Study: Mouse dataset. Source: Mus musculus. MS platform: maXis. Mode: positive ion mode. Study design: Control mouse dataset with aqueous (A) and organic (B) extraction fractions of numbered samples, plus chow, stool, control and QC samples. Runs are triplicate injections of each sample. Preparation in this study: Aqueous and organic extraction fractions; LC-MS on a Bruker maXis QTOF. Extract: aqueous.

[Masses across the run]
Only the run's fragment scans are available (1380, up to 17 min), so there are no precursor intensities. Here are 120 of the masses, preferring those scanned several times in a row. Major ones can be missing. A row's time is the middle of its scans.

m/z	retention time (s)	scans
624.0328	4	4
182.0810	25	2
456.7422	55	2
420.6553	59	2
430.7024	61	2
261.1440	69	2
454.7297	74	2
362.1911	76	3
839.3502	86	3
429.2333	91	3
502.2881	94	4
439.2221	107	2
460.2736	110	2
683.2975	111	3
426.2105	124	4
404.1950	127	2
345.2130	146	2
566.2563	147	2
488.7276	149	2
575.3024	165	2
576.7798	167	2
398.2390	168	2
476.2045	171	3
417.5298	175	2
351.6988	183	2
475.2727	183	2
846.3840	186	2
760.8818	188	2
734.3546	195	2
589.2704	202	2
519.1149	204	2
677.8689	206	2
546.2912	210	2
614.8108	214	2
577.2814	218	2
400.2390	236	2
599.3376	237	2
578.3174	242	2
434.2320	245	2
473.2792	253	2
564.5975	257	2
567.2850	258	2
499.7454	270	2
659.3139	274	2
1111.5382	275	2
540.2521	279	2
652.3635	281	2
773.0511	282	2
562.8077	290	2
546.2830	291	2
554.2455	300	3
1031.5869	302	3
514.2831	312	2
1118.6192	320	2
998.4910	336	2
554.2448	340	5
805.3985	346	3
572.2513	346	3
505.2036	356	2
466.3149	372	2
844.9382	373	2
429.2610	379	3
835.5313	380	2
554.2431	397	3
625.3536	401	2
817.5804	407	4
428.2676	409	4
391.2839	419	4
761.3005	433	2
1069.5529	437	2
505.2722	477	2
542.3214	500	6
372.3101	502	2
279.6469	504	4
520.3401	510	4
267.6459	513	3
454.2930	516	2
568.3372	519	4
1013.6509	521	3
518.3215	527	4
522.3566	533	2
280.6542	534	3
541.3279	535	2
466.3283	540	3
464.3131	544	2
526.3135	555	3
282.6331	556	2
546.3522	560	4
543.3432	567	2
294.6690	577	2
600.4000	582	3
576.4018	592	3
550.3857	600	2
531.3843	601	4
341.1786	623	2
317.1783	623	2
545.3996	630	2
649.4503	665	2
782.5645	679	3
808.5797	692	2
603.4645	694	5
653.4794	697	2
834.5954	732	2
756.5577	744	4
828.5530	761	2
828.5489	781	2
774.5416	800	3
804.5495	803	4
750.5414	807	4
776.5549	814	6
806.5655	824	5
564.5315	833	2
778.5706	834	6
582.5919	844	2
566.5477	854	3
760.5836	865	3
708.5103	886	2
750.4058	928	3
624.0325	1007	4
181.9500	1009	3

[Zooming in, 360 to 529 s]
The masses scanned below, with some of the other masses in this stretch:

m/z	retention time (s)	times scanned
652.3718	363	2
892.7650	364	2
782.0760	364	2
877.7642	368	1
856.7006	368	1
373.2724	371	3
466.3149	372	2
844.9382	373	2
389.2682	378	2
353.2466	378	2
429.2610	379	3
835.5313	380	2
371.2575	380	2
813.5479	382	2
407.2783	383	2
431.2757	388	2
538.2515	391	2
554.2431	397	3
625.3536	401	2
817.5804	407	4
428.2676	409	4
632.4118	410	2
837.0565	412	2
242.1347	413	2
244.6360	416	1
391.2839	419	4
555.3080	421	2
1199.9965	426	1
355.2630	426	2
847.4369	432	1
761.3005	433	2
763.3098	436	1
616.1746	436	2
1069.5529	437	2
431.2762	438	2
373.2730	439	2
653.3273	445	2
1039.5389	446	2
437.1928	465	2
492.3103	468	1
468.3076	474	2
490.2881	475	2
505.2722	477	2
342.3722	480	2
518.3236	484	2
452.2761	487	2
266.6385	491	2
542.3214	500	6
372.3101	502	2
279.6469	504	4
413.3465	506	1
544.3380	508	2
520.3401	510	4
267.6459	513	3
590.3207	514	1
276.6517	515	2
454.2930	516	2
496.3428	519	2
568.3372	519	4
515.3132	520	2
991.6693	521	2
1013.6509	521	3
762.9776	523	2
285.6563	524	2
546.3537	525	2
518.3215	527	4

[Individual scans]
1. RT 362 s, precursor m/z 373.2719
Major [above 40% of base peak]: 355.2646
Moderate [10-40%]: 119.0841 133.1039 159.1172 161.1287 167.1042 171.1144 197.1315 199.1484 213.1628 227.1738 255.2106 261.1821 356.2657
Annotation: Mass differences fit H2O to 355.2646. Fragments with one fitting formula: 159.1172 C12H15+. No confident formula. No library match.

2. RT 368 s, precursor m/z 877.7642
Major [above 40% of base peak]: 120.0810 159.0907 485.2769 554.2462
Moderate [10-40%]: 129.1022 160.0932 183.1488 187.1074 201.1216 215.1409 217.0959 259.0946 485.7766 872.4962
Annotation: No confident formula. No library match.

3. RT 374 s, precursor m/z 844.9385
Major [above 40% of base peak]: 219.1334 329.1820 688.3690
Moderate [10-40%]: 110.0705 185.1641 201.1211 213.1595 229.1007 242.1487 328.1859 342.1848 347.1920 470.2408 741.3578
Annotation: No confident formula. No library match.

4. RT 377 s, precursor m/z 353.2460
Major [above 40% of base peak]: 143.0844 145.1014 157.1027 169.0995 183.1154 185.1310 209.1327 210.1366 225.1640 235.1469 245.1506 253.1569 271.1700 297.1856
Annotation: Composition C24H33O2+; not identified further. Possibly formed in the source. Confidence 1.00.
Peak assignments: 297.1856 C20H25O2+ | 271.1700 C18H23O2+ | 253.1569 C18H21O+ | 235.1469 C18H19+ | 225.1640 C17H21+ | 209.1327 C16H17+ | 185.1310 C14H17+ | 183.1154 C14H15+ | 169.0995 C13H13+ | 157.1027 C12H13+ | 145.1014 C11H13+ | 143.0844 C11H11+

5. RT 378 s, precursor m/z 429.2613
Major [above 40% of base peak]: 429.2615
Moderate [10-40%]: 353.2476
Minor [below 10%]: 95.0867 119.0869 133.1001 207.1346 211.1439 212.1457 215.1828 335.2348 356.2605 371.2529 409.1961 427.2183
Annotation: Composition C24H38NaO5+; not identified further. This scan alone may not settle the call.

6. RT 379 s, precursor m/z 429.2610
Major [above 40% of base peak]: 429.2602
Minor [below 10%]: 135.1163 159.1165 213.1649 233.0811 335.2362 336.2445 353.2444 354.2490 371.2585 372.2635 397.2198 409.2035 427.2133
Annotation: Composition C24H38NaO5+; not identified further. This scan alone may not settle the call.

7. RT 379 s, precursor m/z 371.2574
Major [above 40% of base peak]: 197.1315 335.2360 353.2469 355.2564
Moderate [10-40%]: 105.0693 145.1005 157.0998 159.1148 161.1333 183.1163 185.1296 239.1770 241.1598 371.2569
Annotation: Composition C24H35O3+; not identified further. Possibly formed in the source. Confidence 0.99.
Peak assignments: 371.2569 C24H35O3+ (precursor) | 353.2469 C24H33O2+ | 335.2360 C24H31O+ | 241.1598 C17H21O+ | 239.1770 C18H23+ | 197.1315 C15H17+ | 183.1163 C14H15+ | 161.1333 C12H17+ | 157.0998 C12H13+ | 145.1005 C11H13+ | 105.0693 C8H9+

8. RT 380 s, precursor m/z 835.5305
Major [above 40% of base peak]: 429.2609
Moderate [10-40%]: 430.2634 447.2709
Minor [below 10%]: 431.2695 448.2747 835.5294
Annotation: Composition C48H76NaO10+; not identified further. Confidence 0.97. Likely class: Steroids and steroid derivatives.

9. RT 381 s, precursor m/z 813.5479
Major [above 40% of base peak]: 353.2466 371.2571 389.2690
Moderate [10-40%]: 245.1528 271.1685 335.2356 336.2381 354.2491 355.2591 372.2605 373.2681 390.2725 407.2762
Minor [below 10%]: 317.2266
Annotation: Composition C48H77O10+; not identified further. Confidence 1.00.
Peak assignments: 389.2690 C24H37O4+ | 371.2571 C24H35O3+ | 353.2466 C24H33O2+ | 335.2356 C24H31O+ | 317.2266 C24H29+ | 271.1685 C18H23O2+ | 245.1528 C16H21O2+

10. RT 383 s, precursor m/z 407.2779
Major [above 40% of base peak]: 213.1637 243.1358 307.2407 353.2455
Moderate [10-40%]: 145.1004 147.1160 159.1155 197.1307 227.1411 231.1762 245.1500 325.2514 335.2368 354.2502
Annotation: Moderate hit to 3-alpha-7-beta-12-keto, CC(CCC(=O)O)C1CCC2C3C(O)CC4CC(O)CCC4(C)C3CC(=O)C12C; C24H38O5 as [M+H]+. The formula is firmer than the structure.
Peak assignments: 353.2455 C24H33O2+ | 335.2368 C24H31O+ | 325.2514 C23H33O+ | 307.2407 C23H31+ | 231.1762 C16H23O+ | 213.1637 C16H21+ | 197.1307 C15H17+ | 159.1155 C12H15+ | 147.1160 C11H15+ | 145.1004 C11H13+

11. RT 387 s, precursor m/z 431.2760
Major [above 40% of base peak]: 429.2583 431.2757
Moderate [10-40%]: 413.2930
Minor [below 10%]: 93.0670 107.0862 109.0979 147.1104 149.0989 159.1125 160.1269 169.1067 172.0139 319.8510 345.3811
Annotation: Best ion formula, uncertain: C24H40NaO5+. This scan alone may not settle the call.

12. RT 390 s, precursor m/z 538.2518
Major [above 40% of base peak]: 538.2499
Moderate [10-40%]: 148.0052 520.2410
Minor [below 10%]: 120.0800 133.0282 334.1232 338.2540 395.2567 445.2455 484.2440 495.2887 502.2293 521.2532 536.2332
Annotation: Mass differences fit H2O to 520.2410, 2 H2O to 502.2293. Tentative formulas, best first: C26H42ClNNaO7+, score 0.09. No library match.

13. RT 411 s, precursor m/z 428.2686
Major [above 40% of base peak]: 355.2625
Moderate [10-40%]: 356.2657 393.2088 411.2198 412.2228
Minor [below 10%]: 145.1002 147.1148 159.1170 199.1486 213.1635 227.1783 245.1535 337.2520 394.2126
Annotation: Fragments with one fitting formula: 159.1170 C12H15+. No confident formula. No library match.

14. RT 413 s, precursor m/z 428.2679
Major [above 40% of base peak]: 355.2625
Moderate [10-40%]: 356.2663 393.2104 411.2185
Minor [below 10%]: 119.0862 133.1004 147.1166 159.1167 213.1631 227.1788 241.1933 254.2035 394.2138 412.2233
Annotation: Fragments with one fitting formula: 119.0862 C9H11+. Tentative formulas, best first: C28H34N3O+, score 0.18. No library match.

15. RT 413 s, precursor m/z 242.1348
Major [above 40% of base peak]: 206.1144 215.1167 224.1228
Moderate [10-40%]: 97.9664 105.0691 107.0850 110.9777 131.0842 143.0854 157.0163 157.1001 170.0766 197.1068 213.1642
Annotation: Mass differences fit 2 H2O to 206.1144. No confident formula. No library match.

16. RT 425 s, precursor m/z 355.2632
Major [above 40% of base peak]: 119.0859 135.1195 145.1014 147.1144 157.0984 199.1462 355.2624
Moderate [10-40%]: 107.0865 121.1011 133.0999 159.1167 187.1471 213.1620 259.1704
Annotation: C24H35O2+; most likely C24H38O4 as [M+H-2H2O]+. No structure assigned. Confidence 0.84.
Peak assignments: 355.2624 C24H35O2+ (precursor) | 259.1704 C17H23O2+ | 213.1620 C16H21+ | 199.1462 C15H19+ | 187.1471 C14H19+ | 159.1167 C12H15+ | 145.1014 C11H13+ | 133.0999 C10H13+ | 121.1011 C9H13+ | 119.0859 C9H11+ | 107.0865 C8H11+

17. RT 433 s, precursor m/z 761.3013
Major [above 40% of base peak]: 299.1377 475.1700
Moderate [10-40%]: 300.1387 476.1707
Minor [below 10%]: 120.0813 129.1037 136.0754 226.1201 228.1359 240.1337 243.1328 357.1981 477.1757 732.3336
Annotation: [M+H]+ of C39H44N4O12; a weak lead is Bilirubin glucuronide, C=CC1=C(C)C(=Cc2[nH]c(Cc3[nH]c(C=C4NC(=O)C(C)=C4C=C)c(C)c3CCC(=O)O)c(CCC(=O)OC3OC(C(=O)O)C(O)C(O)C3O)c2C)NC1=O or something close to it. Confidence 0.52.
Possible structures for C39H44N4O12 [M+H]+ (probability): Bilirubin glucuronide, C=CC1=C(C)C(=Cc2[nH]c(Cc3[nH]c(C=C4NC(=O)C(C)=C4C=C)c(C)c3CCC(=O)O)c(CCC(=O)OC3OC(C(=O)O)C(O)C(O)C3O)c2C)NC1=O 0.23 | mono(glucosyluronic acid)bilirubin, C=CC1=C(C)C(=Cc2[nH]c(Cc3[nH]c(C=C4NC(=O)C(C)=C4C=C)c(C)c3CCC(=O)OC3OC(C(=O)O)C(O)C(O)C3O)c(CCC(=O)O)c2C)NC1=O 0.21 | C=CC1=C(C)C(=Cc2[nH]c(Cc3[nH]c(C=C4NC(=O)C(C)=C4C=C)c(C)c3CCC(=O)O)c(CCC(=O)OC3C(O)C(O)OC(C(=O)O)C3O)c2C)NC1=O 0.03 | C=CC1=C(C)C(=Cc2[nH]c(Cc3[nH]c(C=C4NC(=O)C(C)=C4C=C)c(C)c3CCC(=O)O)c(CCC(=O)OC3C(O)OC(C(=O)O)C(O)C3O)c2C)NC1=O 0.03 | not listed 0.50

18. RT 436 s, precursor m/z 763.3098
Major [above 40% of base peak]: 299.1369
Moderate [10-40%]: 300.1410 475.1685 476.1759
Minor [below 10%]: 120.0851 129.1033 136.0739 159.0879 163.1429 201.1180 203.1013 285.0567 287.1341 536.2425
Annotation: C39H45N4O12+; most likely C39H44N4O12 as [M+H]+. No structure assigned. What was isolated is the M+2 isotope of that ion. Confidence 0.77.

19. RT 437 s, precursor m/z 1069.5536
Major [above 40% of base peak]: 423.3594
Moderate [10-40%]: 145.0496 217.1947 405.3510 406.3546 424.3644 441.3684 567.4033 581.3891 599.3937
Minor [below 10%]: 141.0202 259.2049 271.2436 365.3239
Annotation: [M+H]+ of C54H84O21; a weak lead is Soyasaponin bg, CC1=C(O)C(=O)CC(OC2CC(C)(C)CC3C4=CCC5C6(C)CCC(OC7OC(C(=O)O)C(O)C(O)C7OC7OC(CO)C(O)C(O)C7OC7OC(C)C(O)C(O)C7O)C(C)(CO)C6CCC5(C)C4(C)CCC23C)O1 or something close to it. Confidence 0.66.
Peak assignments: 599.3937 C36H55O7+ | 441.3684 C30H49O2+ | 423.3594 C30H47O+ | 405.3510 C30H45+ | 271.2436 C20H31+ | 259.2049 C18H27O+ | 217.1947 C16H25+ | 145.0496 C6H9O4+

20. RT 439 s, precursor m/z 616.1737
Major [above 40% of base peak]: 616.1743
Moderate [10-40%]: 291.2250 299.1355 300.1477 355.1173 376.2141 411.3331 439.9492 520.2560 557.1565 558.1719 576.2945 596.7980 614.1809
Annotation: No confident formula. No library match.

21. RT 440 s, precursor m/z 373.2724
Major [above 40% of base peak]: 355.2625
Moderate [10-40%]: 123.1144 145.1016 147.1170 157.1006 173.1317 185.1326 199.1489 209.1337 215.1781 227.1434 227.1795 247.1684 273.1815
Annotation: Composition C24H37O3+; not identified further. Confidence 0.98.
Peak assignments: 355.2625 C24H35O2+ | 247.1684 C16H23O2+ | 227.1795 C17H23+ | 227.1434 C16H19O+ | 215.1781 C16H23+ | 199.1489 C15H19+ | 185.1326 C14H17+ | 173.1317 C13H17+ | 157.1006 C12H13+ | 147.1170 C11H15+ | 145.1016 C11H13+

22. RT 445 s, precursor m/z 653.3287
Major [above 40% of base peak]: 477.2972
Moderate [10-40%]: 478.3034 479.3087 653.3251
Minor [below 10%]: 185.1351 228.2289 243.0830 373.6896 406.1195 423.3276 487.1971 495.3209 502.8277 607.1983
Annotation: Mass differences fit C6H8O6 to 477.2972. No confident formula. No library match.

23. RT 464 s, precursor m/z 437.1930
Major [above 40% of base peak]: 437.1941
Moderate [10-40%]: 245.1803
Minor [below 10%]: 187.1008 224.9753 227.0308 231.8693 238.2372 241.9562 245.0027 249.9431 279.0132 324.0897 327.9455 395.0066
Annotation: Best ion formula, uncertain: C24H30NaO6+. This ion alone may not settle the call.

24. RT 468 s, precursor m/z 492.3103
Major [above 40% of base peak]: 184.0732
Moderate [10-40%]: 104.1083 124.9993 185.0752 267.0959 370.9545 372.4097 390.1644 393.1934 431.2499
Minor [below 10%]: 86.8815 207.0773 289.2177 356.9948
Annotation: Level 3: LPC 16:2 | C24H46NO7P | [M+H]+.
Peak assignments: 207.0773 C8H16O4P+ | 184.0732 C5H15NO4P+ | 124.9993 C2H6O4P+ | 104.1083 C5H14NO+

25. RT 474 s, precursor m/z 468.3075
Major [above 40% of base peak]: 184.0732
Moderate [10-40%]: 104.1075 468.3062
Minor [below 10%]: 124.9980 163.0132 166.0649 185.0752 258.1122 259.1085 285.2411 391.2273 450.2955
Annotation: lysophosphatidylcholine; LPC 14:0; C22H46NO7P; [M+H]+. The spectrum gives chain length, not branching or attachment site.
Peak assignments: 468.3062 C22H47NO7P+ (precursor) | 450.2955 C22H45NO6P+ | 285.2411 C17H33O3+ | 258.1122 C8H21NO6P+ | 184.0732 C5H15NO4P+ | 104.1075 C5H14NO+

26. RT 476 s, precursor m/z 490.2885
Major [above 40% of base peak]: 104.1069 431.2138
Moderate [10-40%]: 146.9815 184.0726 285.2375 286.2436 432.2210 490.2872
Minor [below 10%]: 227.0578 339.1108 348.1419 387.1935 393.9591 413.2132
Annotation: Comes out with scan 25, and the two masses fit one molecule, C22H46NO7P, as [M+H]+ there and [M+Na]+ here. Tentatively the lipid LPC 14:0 (C22H46NO7P, [M+Na]+). Confidence 0.66.
Peak assignments: 490.2872 C22H46NNaO7P+ (precursor) | 431.2138 C19H37NaO7P+ | 146.9815 C2H5NaO4P+ | 104.1069 C5H14NO+

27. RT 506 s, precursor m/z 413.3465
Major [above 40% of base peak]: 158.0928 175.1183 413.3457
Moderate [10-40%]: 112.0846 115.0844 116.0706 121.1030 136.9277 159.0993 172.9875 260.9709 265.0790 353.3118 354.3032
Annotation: [M+H]+ of C22H44N4O3; probably C16:0 N-Acyl Arginine, CCCCCCCCCCCCCCCC(=O)NC(CCCN=C(N)N)C(=O)O or a near isomer.

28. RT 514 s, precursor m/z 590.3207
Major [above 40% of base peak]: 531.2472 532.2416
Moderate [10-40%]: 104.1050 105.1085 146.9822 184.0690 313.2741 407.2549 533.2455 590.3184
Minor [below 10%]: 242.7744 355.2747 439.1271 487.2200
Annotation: Tentatively the lipid LPC 22:6 (C30H50NO7P, [M+Na]+). Confidence 0.59.
Peak assignments: 590.3184 C30H50NNaO7P+ (precursor) | 532.2416 C26H40NNaO7P+ | 531.2472 C27H41NaO7P+ | 487.2200 C25H37NaO6P+ | 313.2741 C19H37O3+ | 146.9822 C2H5NaO4P+

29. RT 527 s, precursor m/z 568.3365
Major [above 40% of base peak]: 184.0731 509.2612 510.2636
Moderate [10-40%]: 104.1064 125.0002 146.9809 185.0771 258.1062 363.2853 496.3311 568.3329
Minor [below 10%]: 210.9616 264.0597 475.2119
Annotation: This mass peaks at the same time as that of scan 28, and the two masses fit one molecule, C30H50NO7P, as [M+Na]+ there and [M+H]+ here. Going by this scan only: Composition C28H52NNaO7P+; not identified further. This ion alone may not settle the call. Confidence 0.98.
Peak assignments: 568.3329 C28H52NNaO7P+ (precursor) | 510.2636 C24H42NNaO7P+ | 509.2612 C25H43NaO7P+ | 363.2853 C21H40NaO3+ | 146.9809 C2H5NaO4P+ | 104.1064 C5H14NO+

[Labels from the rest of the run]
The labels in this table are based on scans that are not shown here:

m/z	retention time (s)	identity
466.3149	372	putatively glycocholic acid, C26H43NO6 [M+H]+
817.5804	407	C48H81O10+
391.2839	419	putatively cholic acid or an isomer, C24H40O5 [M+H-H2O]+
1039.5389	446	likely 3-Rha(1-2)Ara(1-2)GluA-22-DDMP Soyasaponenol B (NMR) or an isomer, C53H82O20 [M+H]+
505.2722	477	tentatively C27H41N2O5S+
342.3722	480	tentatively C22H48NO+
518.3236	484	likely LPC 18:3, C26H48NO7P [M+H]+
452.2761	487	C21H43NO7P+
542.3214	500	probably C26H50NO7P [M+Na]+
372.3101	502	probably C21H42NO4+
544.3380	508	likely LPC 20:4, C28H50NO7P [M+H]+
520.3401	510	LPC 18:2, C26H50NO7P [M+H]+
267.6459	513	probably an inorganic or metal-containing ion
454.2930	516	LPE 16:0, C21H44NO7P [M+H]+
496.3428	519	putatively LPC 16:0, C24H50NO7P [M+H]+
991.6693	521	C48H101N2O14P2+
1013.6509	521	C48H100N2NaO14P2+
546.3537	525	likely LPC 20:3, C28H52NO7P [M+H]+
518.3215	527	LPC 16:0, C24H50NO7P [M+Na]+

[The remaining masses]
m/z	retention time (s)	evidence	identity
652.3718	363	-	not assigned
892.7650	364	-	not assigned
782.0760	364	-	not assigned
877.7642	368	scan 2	not assigned
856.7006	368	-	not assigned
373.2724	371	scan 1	not assigned
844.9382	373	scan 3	not assigned
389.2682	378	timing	probably [M+H-H2O]+ of the molecule that gives 407.2783 (tentatively 3-alpha-7-beta-12-keto or an isomer)
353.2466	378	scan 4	C24H33O2+
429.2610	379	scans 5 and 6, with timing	probably [M+Na]+ of the molecule that gives 407.2783 (tentatively 3-alpha-7-beta-12-keto or an isomer)
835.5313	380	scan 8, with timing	probably [2M+Na]+ of the molecule that gives 407.2783 (tentatively 3-alpha-7-beta-12-keto or an isomer)
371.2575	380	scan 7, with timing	probably [M+H-2H2O]+ of the molecule that gives 407.2783 (tentatively 3-alpha-7-beta-12-keto or an isomer)
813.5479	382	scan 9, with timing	probably [2M+H]+ of the molecule that gives 407.2783 (tentatively 3-alpha-7-beta-12-keto or an isomer)
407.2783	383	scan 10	tentatively 3-alpha-7-beta-12-keto or an isomer, C24H38O5 [M+H]+
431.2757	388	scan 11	tentatively C24H40NaO5+
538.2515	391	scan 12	not assigned
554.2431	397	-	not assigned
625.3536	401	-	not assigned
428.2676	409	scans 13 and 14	not assigned
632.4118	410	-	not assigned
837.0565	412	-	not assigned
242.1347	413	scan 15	not assigned
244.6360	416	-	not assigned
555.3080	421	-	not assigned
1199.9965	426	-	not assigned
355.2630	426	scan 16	probably C24H38O4 [M+H-2H2O]+
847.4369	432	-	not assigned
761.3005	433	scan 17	tentatively Bilirubin glucuronide or an isomer, C39H44N4O12 [M+H]+
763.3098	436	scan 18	perhaps an isotope peak of C39H45N4O12+
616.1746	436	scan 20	not assigned
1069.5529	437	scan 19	tentatively Soyasaponin bg or an isomer, C54H84O21 [M+H]+
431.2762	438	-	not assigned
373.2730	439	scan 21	C24H37O3+
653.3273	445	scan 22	not assigned
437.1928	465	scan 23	tentatively C24H30NaO6+
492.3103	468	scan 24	LPC 16:2, C24H46NO7P [M+H]+
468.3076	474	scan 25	LPC 14:0, C22H46NO7P [M+H]+
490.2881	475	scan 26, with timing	probably [M+Na]+ of the molecule that gives 468.3076 (LPC 14:0)
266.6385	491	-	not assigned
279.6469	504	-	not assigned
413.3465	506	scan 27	likely C16:0 N-Acyl Arginine or an isomer, C22H44N4O3 [M+H]+
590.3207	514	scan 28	tentatively LPC 22:6, C30H50NO7P [M+Na]+
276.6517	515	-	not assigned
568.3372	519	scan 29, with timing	probably C28H52NNaO7P+, though it may just be [M+H]+ of the molecule that gives 590.3207 (tentatively LPC 22:6)
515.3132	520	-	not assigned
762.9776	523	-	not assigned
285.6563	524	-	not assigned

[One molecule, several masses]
- At 383 s, 6 masses probably come from one molecule, tentatively 3-alpha-7-beta-12-keto or an isomer (C24H38O5): 407.2783 [M+H]+, 429.2610 [M+Na]+, 389.2682 [M+H-H2O]+, 371.2575 [M+H-2H2O]+, 813.5479 [2M+H]+ and 835.5313 [2M+Na]+.
- At 474 s, 2 masses probably come from one molecule, LPC 14:0 (C22H46NO7P): 468.3076 [M+H]+ and 490.2881 [M+Na]+.